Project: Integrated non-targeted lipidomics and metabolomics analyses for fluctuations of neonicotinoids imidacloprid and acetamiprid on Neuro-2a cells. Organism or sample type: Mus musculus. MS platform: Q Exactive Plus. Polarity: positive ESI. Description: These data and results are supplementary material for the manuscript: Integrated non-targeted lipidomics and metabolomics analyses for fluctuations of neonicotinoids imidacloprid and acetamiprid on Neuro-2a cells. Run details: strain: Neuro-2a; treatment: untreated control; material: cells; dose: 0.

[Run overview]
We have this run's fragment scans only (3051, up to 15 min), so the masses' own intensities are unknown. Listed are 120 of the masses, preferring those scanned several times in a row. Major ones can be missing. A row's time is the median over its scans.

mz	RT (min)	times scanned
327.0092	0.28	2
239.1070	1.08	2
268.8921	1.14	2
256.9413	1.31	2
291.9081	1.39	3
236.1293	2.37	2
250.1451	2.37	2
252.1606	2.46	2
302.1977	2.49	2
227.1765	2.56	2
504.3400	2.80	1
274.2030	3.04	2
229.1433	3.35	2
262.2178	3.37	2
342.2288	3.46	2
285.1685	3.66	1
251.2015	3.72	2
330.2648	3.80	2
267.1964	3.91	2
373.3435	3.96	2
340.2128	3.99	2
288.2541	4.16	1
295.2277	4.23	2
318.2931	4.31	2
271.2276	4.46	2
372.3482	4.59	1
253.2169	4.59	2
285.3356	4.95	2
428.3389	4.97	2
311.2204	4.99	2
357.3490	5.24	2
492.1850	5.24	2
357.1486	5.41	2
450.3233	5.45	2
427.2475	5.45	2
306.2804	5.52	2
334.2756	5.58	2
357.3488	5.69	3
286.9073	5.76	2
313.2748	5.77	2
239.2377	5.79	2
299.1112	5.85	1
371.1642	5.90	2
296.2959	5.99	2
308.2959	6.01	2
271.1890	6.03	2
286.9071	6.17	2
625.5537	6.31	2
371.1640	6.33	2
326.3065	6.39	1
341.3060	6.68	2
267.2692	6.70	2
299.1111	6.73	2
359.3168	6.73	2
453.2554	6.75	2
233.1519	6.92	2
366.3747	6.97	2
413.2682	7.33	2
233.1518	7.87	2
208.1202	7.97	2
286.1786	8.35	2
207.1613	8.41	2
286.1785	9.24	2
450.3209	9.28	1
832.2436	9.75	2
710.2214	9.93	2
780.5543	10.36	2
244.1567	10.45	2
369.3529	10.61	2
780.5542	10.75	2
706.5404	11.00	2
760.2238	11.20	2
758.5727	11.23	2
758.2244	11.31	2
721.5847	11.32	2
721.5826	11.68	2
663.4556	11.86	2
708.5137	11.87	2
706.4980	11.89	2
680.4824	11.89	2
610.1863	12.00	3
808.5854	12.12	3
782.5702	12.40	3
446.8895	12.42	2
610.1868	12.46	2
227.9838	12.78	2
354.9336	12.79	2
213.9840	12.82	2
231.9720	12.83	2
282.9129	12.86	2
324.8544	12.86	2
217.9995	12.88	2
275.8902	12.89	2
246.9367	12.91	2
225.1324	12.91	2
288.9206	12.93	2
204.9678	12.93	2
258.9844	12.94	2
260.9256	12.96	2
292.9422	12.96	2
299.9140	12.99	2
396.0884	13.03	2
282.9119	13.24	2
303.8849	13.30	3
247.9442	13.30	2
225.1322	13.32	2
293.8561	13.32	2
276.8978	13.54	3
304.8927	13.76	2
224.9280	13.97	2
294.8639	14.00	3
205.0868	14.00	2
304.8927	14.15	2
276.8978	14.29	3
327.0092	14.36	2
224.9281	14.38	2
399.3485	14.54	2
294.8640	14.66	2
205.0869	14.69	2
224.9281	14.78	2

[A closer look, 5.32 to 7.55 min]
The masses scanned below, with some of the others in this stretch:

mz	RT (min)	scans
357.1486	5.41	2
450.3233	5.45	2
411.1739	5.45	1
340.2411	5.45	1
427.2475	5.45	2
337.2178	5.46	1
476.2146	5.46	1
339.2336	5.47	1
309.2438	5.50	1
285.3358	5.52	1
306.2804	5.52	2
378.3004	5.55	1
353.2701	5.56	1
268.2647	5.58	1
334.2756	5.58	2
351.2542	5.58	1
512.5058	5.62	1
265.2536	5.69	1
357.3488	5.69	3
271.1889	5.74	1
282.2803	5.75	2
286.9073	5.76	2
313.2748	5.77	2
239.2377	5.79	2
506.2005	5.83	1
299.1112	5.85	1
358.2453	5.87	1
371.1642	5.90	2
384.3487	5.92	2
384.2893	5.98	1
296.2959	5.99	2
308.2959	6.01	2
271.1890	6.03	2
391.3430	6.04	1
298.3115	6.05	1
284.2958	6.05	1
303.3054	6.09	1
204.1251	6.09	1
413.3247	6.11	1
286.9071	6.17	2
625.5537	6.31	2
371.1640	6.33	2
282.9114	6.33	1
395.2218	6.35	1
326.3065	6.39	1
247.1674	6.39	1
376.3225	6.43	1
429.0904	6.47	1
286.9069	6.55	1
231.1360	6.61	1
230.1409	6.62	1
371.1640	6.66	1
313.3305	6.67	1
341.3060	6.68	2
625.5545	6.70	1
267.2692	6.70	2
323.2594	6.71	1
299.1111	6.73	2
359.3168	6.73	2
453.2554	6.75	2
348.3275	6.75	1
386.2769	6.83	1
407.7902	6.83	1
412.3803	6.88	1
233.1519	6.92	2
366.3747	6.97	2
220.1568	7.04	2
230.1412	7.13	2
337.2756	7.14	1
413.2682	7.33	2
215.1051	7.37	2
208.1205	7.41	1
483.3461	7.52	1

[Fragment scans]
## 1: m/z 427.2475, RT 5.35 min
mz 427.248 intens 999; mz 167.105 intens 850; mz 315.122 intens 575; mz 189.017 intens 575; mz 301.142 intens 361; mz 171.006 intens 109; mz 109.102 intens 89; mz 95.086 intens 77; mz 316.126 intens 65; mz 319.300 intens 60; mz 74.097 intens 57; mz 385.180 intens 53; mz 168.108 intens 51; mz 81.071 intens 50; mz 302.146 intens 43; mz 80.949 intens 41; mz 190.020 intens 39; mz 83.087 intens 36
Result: Ion C24H36NaO5+, likely [M+Na]+ of C24H36O5; structure open.
Peaks: 81.071 C6H9+ | 83.087 C6H11+ | 95.086 C7H11+ | 109.102 C8H13+ | 167.105 C8H16NaO2+ | 189.017 C8H6NaO4+ | 301.142 C16H22NaO4+ | 315.122 C16H20NaO5+ | 427.248 precursor
Candidates for C24H36O5 [M+Na]+, with the chance of each: CCCCC(CC)COC(=O)c1ccccc1C(=O)OCC(CC)CCC(C)=O (in silico) 8% | 2-O-octanoyl 1-O-octyl benzene-1,2-dicarboxylate, CCCCCCCCOC(=O)c1ccccc1C(=O)OC(=O)CCCCCCC 5% | other 87%

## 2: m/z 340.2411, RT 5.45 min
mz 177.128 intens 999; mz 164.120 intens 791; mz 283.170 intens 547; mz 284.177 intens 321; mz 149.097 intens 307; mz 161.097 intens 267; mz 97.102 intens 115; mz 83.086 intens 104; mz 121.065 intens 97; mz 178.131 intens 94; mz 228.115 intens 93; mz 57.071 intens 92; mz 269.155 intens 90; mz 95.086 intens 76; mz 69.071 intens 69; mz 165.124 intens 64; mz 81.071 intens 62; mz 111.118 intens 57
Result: By mass alone: 149.097 C10H13O+, 121.065 C8H9O+, 111.118 C8H15+, 97.102 C7H13+, 95.086 C7H11+, 83.086 C6H11+, 81.071 C6H9+, 69.071 C5H9+.

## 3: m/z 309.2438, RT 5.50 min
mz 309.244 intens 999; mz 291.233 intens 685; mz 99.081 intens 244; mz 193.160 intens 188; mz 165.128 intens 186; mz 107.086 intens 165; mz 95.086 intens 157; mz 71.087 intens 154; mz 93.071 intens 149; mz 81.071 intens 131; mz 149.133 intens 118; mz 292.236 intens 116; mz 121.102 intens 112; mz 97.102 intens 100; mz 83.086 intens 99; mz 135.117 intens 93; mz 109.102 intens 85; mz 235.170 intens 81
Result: The ion is C19H33O3+.
Peaks: 71.087 C5H11+ | 81.071 C6H9+ | 83.086 C6H11+ | 93.071 C7H9+ | 95.086 C7H11+ | 97.102 C7H13+ | 99.081 C6H11O+ | 107.086 C8H11+ | 109.102 C8H13+ | 121.102 C9H13+ | 135.117 C10H15+ | 149.133 C11H17+ | 165.128 C11H17O+ | 193.160 C13H21O+ | 235.170 C15H23O2+ | 291.233 C19H31O2+ | 309.244 precursor

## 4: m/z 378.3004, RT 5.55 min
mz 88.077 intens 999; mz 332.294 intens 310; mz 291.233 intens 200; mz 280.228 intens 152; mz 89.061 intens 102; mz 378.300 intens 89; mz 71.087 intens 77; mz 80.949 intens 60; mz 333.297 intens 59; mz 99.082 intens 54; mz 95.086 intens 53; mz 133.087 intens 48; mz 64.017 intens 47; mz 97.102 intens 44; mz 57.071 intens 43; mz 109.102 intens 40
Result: The ion is C23H40NO3+.
Peaks: 57.071 C4H9+ | 71.087 C5H11+ | 88.077 C4H10NO+ | 95.086 C7H11+ | 97.102 C7H13+ | 99.082 C6H11O+ | 109.102 C8H13+ | 291.233 C19H31O2+ | 378.300 precursor

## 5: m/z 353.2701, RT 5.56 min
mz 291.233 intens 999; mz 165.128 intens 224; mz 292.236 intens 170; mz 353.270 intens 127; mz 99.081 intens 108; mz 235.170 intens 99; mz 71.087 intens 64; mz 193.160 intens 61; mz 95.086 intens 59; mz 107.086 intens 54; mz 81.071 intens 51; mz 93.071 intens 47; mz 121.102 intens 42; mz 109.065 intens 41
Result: Ion C21H37O4+, likely [M+H]+ of C21H36O4; structure open. Class: Fatty Acyls.
Peaks: 71.087 C5H11+ | 81.071 C6H9+ | 93.071 C7H9+ | 95.086 C7H11+ | 99.081 C6H11O+ | 107.086 C8H11+ | 109.065 C7H9O+ | 121.102 C9H13+ | 165.128 C11H17O+ | 193.160 C13H21O+ | 235.170 C15H23O2+ | 291.233 C19H31O2+ | 353.270 precursor
Candidates for C21H36O4 [M+H]+, with the chance of each: CCCCCc1cc(C)c(CCCCCCCCC(=O)OCCO)o1 (in silico) 15% | CCCCc1oc(CCCCCCCCC(=O)OCCO)c(C)c1C (in silico) 3% | other 82%

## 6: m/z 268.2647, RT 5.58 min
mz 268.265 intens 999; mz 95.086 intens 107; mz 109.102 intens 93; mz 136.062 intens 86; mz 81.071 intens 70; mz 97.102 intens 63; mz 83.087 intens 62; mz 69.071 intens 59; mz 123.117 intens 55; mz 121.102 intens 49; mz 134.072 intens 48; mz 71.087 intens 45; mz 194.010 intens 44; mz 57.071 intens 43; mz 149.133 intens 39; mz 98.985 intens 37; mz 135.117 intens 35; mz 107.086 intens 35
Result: Best ion formula, uncertain: C17H34NO+.
Peaks: 57.071 C4H9+ | 69.071 C5H9+ | 71.087 C5H11+ | 81.071 C6H9+ | 83.087 C6H11+ | 95.086 C7H11+ | 97.102 C7H13+ | 107.086 C8H11+ | 109.102 C8H13+ | 121.102 C9H13+ | 123.117 C9H15+ | 135.117 C10H15+ | 268.265 precursor

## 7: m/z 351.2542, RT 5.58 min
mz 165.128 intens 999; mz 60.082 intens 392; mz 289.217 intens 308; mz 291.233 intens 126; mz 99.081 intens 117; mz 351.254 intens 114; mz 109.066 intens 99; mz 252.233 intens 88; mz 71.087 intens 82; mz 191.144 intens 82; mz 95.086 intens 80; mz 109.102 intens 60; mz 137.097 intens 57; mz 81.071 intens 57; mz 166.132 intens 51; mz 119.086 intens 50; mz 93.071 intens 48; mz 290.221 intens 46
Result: Ion C21H35O4+, likely [M+H]+ of C21H34O4; structure open.
Peaks: 71.087 C5H11+ | 81.071 C6H9+ | 93.071 C7H9+ | 95.086 C7H11+ | 99.081 C6H11O+ | 109.066 C7H9O+ | 109.102 C8H13+ | 119.086 C9H11+ | 137.097 C9H13O+ | 165.128 C11H17O+ | 191.144 C13H19O+ | 289.217 C19H29O2+ | 291.233 C19H31O2+ | 351.254 precursor

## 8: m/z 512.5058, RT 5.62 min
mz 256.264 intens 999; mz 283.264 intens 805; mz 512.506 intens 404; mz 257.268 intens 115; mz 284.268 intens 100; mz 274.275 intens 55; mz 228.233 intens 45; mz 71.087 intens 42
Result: The ion is C32H66NO3+.
Peaks: 71.087 C5H11+ | 228.233 C14H30NO+ | 256.264 C16H34NO+ | 274.275 C16H36NO2+ | 283.264 C18H35O2+ | 512.506 precursor

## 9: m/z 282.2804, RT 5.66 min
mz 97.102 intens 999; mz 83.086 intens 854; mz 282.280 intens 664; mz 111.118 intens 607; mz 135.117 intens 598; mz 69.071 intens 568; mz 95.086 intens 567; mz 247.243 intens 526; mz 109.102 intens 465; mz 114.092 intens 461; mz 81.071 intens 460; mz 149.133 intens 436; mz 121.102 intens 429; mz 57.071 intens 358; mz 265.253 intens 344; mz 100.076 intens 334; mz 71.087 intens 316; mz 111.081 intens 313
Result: Tentatively the lipid FA 18:1 amide (C18H35NO, [M+H]+).
Peaks: 57.071 C4H9+ | 69.071 C5H9+ | 71.087 C5H11+ | 81.071 C6H9+ | 83.086 C6H11+ | 95.086 C7H11+ | 97.102 C7H13+ | 100.076 C5H10NO+ | 109.102 C8H13+ | 111.081 C7H11O+ | 111.118 C8H15+ | 114.092 C6H12NO+ | 121.102 C9H13+ | 135.117 C10H15+ | 149.133 C11H17+ | 247.243 C18H31+ | 265.253 C18H33O+ | 282.280 precursor

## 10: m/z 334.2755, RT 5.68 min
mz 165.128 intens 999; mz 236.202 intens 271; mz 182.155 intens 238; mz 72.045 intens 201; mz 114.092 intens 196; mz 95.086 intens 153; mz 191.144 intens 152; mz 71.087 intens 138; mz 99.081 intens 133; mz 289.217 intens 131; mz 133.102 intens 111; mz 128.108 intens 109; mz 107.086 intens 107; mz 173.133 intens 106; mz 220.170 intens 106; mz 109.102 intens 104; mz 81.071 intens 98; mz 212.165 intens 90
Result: Best formula C21H35NO2 as [M+H]+; not identified further.
Peaks: 71.087 C5H11+ | 72.045 C3H6NO+ | 81.071 C6H9+ | 95.086 C7H11+ | 99.081 C6H11O+ | 107.086 C8H11+ | 109.102 C8H13+ | 114.092 C6H12NO+ | 128.108 C7H14NO+ | 133.102 C10H13+ | 165.128 C11H17O+ | 173.133 C13H17+ | 182.155 C11H20NO+ | 191.144 C13H19O+ | 212.165 C12H22NO2+ | 220.170 C14H22NO+ | 236.202 C15H26NO+ | 289.217 C19H29O2+

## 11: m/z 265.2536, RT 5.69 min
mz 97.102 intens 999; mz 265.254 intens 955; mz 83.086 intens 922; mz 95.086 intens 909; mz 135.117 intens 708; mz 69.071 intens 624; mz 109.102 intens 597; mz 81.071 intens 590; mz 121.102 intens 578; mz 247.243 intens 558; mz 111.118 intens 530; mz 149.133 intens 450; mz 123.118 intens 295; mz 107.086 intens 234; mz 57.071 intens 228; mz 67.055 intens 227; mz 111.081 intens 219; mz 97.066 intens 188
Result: Elutes with scan 9, and the two masses fit one molecule, C18H35NO, as [M+H]+ there and [M+H-NH3]+ here. So this ion is probably C18H33O+.
Peaks: 57.071 C4H9+ | 67.055 C5H7+ | 69.071 C5H9+ | 81.071 C6H9+ | 83.086 C6H11+ | 95.086 C7H11+ | 97.066 C6H9O+ | 97.102 C7H13+ | 107.086 C8H11+ | 109.102 C8H13+ | 111.081 C7H11O+ | 111.118 C8H15+ | 121.102 C9H13+ | 123.118 C9H15+ | 135.117 C10H15+ | 149.133 C11H17+ | 247.243 C18H31+ | 265.254 precursor

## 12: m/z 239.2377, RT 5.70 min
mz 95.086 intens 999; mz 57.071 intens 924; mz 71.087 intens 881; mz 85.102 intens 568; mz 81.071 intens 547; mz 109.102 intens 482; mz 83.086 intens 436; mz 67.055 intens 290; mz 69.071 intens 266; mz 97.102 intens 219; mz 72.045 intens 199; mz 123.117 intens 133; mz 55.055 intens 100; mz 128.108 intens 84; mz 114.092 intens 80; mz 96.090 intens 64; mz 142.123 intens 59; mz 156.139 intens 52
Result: The ion is C16H31O+.
Peaks: 55.055 C4H7+ | 57.071 C4H9+ | 67.055 C5H7+ | 69.071 C5H9+ | 71.087 C5H11+ | 81.071 C6H9+ | 83.086 C6H11+ | 85.102 C6H13+ | 95.086 C7H11+ | 97.102 C7H13+ | 109.102 C8H13+ | 123.117 C9H15+

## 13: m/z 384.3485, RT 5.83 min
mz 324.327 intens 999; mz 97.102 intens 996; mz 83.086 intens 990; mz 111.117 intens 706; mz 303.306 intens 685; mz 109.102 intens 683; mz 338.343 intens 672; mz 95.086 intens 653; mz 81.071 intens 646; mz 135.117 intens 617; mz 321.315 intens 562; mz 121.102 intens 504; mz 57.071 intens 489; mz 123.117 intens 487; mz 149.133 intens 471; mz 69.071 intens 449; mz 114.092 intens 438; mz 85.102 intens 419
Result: Ion C23H46NO3+, likely [M+H]+ of C23H45NO3; structure open.
Peaks: 57.071 C4H9+ | 69.071 C5H9+ | 81.071 C6H9+ | 83.086 C6H11+ | 85.102 C6H13+ | 95.086 C7H11+ | 97.102 C7H13+ | 109.102 C8H13+ | 111.117 C8H15+ | 114.092 C6H12NO+ | 121.102 C9H13+ | 123.117 C9H15+ | 135.117 C10H15+ | 149.133 C11H17+ | 303.306 C22H39+ | 338.343 C22H44NO+

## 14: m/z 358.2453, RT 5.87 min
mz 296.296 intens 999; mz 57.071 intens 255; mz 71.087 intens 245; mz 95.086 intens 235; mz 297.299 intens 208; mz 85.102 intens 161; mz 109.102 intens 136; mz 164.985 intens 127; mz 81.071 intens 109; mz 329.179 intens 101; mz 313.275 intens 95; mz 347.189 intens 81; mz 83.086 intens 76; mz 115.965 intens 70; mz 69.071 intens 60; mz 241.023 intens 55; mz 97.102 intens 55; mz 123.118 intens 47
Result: By mass alone: 109.102 C8H13+, 97.102 C7H13+, 95.086 C7H11+, 85.102 C6H13+, 83.086 C6H11+, 81.071 C6H9+, 71.087 C5H11+.

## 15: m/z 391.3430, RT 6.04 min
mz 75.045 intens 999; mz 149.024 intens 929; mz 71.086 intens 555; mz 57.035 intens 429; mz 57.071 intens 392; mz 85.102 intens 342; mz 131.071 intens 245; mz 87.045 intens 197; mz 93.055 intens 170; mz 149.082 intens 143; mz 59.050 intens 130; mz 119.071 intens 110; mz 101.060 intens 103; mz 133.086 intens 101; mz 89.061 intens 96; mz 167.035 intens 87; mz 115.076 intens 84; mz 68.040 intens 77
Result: Tentatively 3-(3-hexadecoxy-2-hydroxypropoxy)propane-1,2-diol, CCCCCCCCCCCCCCCCOCC(O)COCC(O)CO or a related isomer (C22H46O5, [M+H]+). Class: Glycerolipids.
Peaks: 57.035 C3H5O+ | 57.071 C4H9+ | 59.050 C3H7O+ | 71.086 C5H11+ | 75.045 C3H7O2+ | 85.102 C6H13+ | 87.045 C4H7O2+ | 93.055 C3H9O3+ | 101.060 C5H9O2+ | 115.076 C6H11O2+ | 119.071 C5H11O3+ | 131.071 C6H11O3+ | 149.082 C6H13O4+
Candidates for C22H46O5 [M+H]+, with the chance of each: 3-(3-hexadecoxy-2-hydroxypropoxy)propane-1,2-diol, CCCCCCCCCCCCCCCCOCC(O)COCC(O)CO 22% | CC(C)CCCC(C)CCCC(C)CCCOCC(O)COCC(O)CO 14% | other 64%

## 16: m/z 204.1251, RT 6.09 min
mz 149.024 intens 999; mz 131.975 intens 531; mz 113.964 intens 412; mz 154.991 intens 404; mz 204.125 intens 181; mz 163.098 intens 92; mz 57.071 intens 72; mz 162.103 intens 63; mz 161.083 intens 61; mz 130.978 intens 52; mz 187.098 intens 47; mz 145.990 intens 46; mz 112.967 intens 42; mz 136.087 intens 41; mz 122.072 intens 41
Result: Best ion formula, uncertain: C10H14N5+. The call may need more than this one scan. Some main peaks are unassigned, so the spectrum may be mixed.

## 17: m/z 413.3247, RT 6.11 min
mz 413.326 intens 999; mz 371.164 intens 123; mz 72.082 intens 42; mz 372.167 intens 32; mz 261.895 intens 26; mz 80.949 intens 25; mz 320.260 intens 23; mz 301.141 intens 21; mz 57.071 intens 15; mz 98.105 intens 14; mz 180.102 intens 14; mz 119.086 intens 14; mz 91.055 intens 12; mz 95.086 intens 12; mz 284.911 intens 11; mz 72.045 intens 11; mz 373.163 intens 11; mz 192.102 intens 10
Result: Appears at about the same time as scan 15, and together they fit one molecule, C22H46O5, as [M+H]+ there and [M+Na]+ here. Without that clue: By mass alone: 119.086 C9H11+, 95.086 C7H11+, 91.055 C7H7+, 72.082 C4H10N+, 72.045 C3H6NO+.

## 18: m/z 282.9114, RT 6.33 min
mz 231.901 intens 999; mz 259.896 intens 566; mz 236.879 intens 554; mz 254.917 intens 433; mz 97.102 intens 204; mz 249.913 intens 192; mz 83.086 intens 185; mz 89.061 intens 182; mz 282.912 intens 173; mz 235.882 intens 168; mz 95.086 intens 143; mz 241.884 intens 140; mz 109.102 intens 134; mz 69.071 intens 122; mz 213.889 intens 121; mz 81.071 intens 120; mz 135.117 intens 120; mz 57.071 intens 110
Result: Likely inorganic or metal-containing ion.

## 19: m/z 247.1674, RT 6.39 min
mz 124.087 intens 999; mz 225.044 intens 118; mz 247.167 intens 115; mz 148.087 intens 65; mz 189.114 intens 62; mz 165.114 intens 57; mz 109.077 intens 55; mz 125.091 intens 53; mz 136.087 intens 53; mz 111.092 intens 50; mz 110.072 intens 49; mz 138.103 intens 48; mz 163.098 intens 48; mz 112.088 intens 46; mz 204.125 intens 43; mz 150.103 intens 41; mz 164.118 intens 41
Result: Best ion formula, uncertain: C12H19N6+.
Peaks: 109.077 C6H9N2+ | 110.072 C5H8N3+ | 111.092 C6H11N2+ | 112.088 C5H10N3+ | 124.087 C6H10N3+ | 136.087 C7H10N3+ | 138.103 C7H12N3+ | 148.087 C8H10N3+ | 150.103 C8H12N3+ | 163.098 C8H11N4+ | 164.118 C9H14N3+ | 165.114 C8H13N4+ | 189.114 C10H13N4+ | 204.125 C10H14N5+ | 247.167 precursor

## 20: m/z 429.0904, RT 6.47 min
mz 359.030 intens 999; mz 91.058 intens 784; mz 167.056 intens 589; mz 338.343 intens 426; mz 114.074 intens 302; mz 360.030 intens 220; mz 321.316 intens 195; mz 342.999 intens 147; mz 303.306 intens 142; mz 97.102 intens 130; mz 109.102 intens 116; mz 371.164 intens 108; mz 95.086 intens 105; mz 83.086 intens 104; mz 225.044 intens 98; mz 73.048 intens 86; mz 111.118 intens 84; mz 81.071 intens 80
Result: Likely metal adduct ion.

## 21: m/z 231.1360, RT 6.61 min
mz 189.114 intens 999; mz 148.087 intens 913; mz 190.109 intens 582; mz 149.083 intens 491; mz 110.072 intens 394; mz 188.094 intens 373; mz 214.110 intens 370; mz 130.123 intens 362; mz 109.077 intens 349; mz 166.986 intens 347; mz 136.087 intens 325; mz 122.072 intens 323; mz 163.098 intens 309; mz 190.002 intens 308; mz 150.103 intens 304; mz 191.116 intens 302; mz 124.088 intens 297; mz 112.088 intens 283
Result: Neutral losses: NH3 to 214.110. Formula candidates: C11H15N6+ 0.73. Assuming C11H15N6+: assigned product ions: 214.110 C11H12N5+, 190.109 C9H12N5+, 189.114 C10H13N4+, 188.094 C9H10N5+, 163.098 C8H11N4+, 150.103 C8H12N3+, 149.083 C7H9N4+, 148.087 C8H10N3+, 136.087 C7H10N3+, 124.088 C6H10N3+, 122.072 C6H8N3+, 112.088 C5H10N3+, 110.072 C5H8N3+, 109.077 C6H9N2+.

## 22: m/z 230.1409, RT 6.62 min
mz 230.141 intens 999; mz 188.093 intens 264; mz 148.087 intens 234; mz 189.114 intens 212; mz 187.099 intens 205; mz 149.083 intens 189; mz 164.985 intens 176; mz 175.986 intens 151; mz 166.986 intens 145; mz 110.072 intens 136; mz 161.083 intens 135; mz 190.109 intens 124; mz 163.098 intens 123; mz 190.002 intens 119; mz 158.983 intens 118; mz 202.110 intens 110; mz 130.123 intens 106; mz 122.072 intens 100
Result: Best ion formula, uncertain: C12H16N5+.
Peaks: 110.072 C5H8N3+ | 122.072 C6H8N3+ | 148.087 C8H10N3+ | 149.083 C7H9N4+ | 161.083 C8H9N4+ | 163.098 C8H11N4+ | 187.099 C10H11N4+ | 188.093 C9H10N5+ | 189.114 C10H13N4+ | 202.110 C10H12N5+ | 230.141 precursor

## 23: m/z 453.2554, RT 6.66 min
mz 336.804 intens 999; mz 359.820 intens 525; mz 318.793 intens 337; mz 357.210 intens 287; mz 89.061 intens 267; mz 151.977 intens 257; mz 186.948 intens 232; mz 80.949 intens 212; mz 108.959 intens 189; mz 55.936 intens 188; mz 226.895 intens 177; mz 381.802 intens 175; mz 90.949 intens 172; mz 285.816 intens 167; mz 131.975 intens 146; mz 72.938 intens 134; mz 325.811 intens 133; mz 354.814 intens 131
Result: By mass alone: 89.061 C4H9O2+.

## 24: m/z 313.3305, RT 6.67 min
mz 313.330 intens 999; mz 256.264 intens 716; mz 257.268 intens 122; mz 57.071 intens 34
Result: Best ion formula, uncertain: C20H42NO+. What was isolated is the M+1 isotope of that ion.

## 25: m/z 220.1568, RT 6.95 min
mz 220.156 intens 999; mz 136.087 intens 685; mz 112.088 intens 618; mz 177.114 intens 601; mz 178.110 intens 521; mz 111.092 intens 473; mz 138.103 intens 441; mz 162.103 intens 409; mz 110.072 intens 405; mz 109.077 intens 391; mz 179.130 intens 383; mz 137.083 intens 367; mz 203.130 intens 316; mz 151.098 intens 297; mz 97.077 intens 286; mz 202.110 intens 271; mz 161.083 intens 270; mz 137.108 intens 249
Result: Best ion formula, uncertain: C11H18N5+.
Peaks: 97.077 C5H9N2+ | 109.077 C6H9N2+ | 110.072 C5H8N3+ | 111.092 C6H11N2+ | 112.088 C5H10N3+ | 136.087 C7H10N3+ | 137.083 C6H9N4+ | 137.108 C8H13N2+ | 138.103 C7H12N3+ | 151.098 C7H11N4+ | 161.083 C8H9N4+ | 162.103 C9H12N3+ | 178.110 C8H12N5+ | 179.130 C9H15N4+ | 203.130 C11H15N4+ | 220.156 precursor

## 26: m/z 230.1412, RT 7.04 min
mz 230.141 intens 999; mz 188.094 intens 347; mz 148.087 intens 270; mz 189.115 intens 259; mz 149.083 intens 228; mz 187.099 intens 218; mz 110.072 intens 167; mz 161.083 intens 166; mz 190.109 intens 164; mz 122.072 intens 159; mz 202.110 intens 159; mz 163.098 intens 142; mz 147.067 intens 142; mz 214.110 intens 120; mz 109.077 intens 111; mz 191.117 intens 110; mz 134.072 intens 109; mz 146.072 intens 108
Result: Best ion formula, uncertain: C12H16N5+. The call may need more than this one scan.
Peaks: 109.077 C6H9N2+ | 110.072 C5H8N3+ | 122.072 C6H8N3+ | 134.072 C7H8N3+ | 146.072 C8H8N3+ | 147.067 C7H7N4+ | 148.087 C8H10N3+ | 149.083 C7H9N4+ | 161.083 C8H9N4+ | 163.098 C8H11N4+ | 187.099 C10H11N4+ | 188.094 C9H10N5+ | 189.115 C10H13N4+ | 191.117 C9H13N5+• | 202.110 C10H12N5+ | 214.110 C11H12N5+ | 230.141 precursor

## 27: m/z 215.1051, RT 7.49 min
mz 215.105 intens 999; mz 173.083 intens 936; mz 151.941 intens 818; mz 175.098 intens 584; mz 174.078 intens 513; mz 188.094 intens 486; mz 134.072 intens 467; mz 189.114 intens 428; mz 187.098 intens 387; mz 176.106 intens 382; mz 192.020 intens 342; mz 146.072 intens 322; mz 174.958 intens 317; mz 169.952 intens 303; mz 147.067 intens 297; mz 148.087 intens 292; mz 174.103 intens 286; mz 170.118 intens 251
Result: Best ion formula, uncertain: C10H11N6+. The call may need more than this one scan.
Peaks: 134.072 C7H8N3+ | 146.072 C8H8N3+ | 147.067 C7H7N4+ | 148.087 C8H10N3+ | 173.083 C9H9N4+ | 174.078 C8H8N5+ | 175.098 C9H11N4+ | 188.094 C9H10N5+ | 215.105 precursor

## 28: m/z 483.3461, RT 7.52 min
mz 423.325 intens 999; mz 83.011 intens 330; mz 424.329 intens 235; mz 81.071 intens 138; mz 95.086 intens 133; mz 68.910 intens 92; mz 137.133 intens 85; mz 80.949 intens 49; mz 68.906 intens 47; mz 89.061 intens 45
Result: Ion C29H48NaO4+, likely [M+Na]+ of C29H48O4; structure open.
Peaks: 81.071 C6H9+ | 83.011 C2H4NaO2+ | 95.086 C7H11+ | 137.133 C10H17+ | 423.325 C27H44NaO2+
Candidates for C29H48O4 [M+Na]+, with the chance of each: CCC1C(OC(C)=O)C2C3CCC(C(C)CCC(=O)OC)C3(C)CCC2C2(C)CCCCC12 6% | CC(=O)OC1CCC2(C)C3CCC4(C)C(C(C)CCCC(C)C)CCC4C3CC(=O)C2(O)C1 6% | COC(=O)CCCCC(C)C1CCC2C3CCC4CC(OC(C)=O)CCC4(C)C3CCC12C 6% | other 82%

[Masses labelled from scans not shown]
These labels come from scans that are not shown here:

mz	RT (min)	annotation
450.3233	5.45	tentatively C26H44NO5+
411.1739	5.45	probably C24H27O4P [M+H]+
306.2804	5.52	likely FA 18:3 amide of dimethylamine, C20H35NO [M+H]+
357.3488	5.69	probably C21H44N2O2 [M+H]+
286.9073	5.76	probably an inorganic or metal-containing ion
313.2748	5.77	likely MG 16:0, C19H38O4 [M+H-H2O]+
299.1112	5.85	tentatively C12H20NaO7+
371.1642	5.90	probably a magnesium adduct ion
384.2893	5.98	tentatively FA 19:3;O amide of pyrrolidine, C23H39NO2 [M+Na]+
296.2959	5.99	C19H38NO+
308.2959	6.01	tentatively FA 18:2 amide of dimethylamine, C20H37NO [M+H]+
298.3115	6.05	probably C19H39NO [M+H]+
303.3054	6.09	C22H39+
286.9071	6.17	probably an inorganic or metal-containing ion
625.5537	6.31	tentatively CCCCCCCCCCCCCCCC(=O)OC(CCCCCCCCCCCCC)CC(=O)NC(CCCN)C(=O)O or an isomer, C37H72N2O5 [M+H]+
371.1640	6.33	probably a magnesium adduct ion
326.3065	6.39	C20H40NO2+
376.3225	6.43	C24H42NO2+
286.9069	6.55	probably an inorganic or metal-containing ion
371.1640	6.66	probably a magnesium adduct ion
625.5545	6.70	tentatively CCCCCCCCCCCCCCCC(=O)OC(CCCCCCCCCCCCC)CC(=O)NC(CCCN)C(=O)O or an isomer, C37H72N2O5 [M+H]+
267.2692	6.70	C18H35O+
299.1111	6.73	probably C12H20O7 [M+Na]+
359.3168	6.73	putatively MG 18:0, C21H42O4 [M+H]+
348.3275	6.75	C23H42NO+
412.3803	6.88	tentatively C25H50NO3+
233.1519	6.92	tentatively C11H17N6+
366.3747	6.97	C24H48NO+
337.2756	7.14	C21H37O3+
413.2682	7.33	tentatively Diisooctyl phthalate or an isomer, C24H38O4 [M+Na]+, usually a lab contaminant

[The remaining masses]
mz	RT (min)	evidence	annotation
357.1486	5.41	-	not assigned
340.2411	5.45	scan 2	not assigned
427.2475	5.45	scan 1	probably C24H36O5 [M+Na]+
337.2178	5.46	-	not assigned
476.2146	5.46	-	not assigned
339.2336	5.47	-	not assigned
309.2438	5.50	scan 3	C19H33O3+
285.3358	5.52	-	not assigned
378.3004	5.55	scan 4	C23H40NO3+
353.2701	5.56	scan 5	probably C21H36O4 [M+H]+
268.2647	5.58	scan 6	tentatively C17H34NO+
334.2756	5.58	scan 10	probably C21H35NO2 [M+H]+
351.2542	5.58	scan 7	probably C21H34O4 [M+H]+
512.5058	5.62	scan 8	C32H66NO3+
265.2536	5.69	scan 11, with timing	probably [M+H-NH3]+ of the molecule that gives 282.2803 (tentatively FA 18:1 amide), usually a lab contaminant
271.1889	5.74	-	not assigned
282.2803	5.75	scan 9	tentatively FA 18:1 amide, C18H35NO [M+H]+, usually a lab contaminant
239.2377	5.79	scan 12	C16H31O+
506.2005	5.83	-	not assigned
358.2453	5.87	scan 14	not assigned
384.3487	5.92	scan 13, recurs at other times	probably C23H45NO3 [M+H]+ (perhaps background, or a peak's tail)
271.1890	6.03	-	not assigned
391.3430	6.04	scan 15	tentatively 3-(3-hexadecoxy-2-hydroxypropoxy)propane-1,2-diol or an isomer, C22H46O5 [M+H]+, usually a lab contaminant
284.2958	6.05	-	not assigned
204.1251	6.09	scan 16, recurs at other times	tentatively C10H14N5+ (the spectrum may be mixed) (perhaps background, or a peak's tail)
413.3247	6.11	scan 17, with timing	probably [M+Na]+ of the molecule that gives 391.3430 (C22H46O5), usually a lab contaminant
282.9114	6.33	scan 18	probably an inorganic or metal-containing ion
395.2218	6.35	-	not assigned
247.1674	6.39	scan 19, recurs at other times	tentatively C12H19N6+ (perhaps background, or a peak's tail)
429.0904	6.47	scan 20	probably a metal adduct ion
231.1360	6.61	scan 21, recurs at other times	not assigned (perhaps background, or a peak's tail)
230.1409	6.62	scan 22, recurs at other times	tentatively C12H16N5+ (perhaps background, or a peak's tail)
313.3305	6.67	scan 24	perhaps an isotope peak of C20H42NO+
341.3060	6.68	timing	probably [M+H-H2O]+ of the molecule that gives 359.3168 (putatively MG 18:0)
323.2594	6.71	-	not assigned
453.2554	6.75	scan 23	not assigned
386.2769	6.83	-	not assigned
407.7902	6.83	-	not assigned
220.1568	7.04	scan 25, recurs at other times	tentatively C11H18N5+ (perhaps background, or a peak's tail)
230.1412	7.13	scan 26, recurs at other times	tentatively C12H16N5+ (perhaps background, or a peak's tail)
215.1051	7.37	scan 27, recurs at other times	tentatively C10H11N6+ (perhaps background, or a peak's tail)
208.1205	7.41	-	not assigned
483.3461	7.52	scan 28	probably C29H48O4 [M+Na]+

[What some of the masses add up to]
- At 5.75 min, 2 masses probably come from one molecule, tentatively FA 18:1 amide (C18H35NO), usually a lab contaminant: 282.2803 [M+H]+ and 265.2536 [M+H-NH3]+.
- At 6.04 min, 2 masses probably come from one molecule, tentatively 3-(3-hexadecoxy-2-hydroxypropoxy)propane-1,2-diol or an isomer (C22H46O5), usually a lab contaminant: 391.3430 [M+H]+ and 413.3247 [M+Na]+.
- At 6.73 min, 2 masses probably come from one molecule, putatively MG 18:0 (C21H42O4): 359.3168 [M+H]+ and 341.3060 [M+H-H2O]+.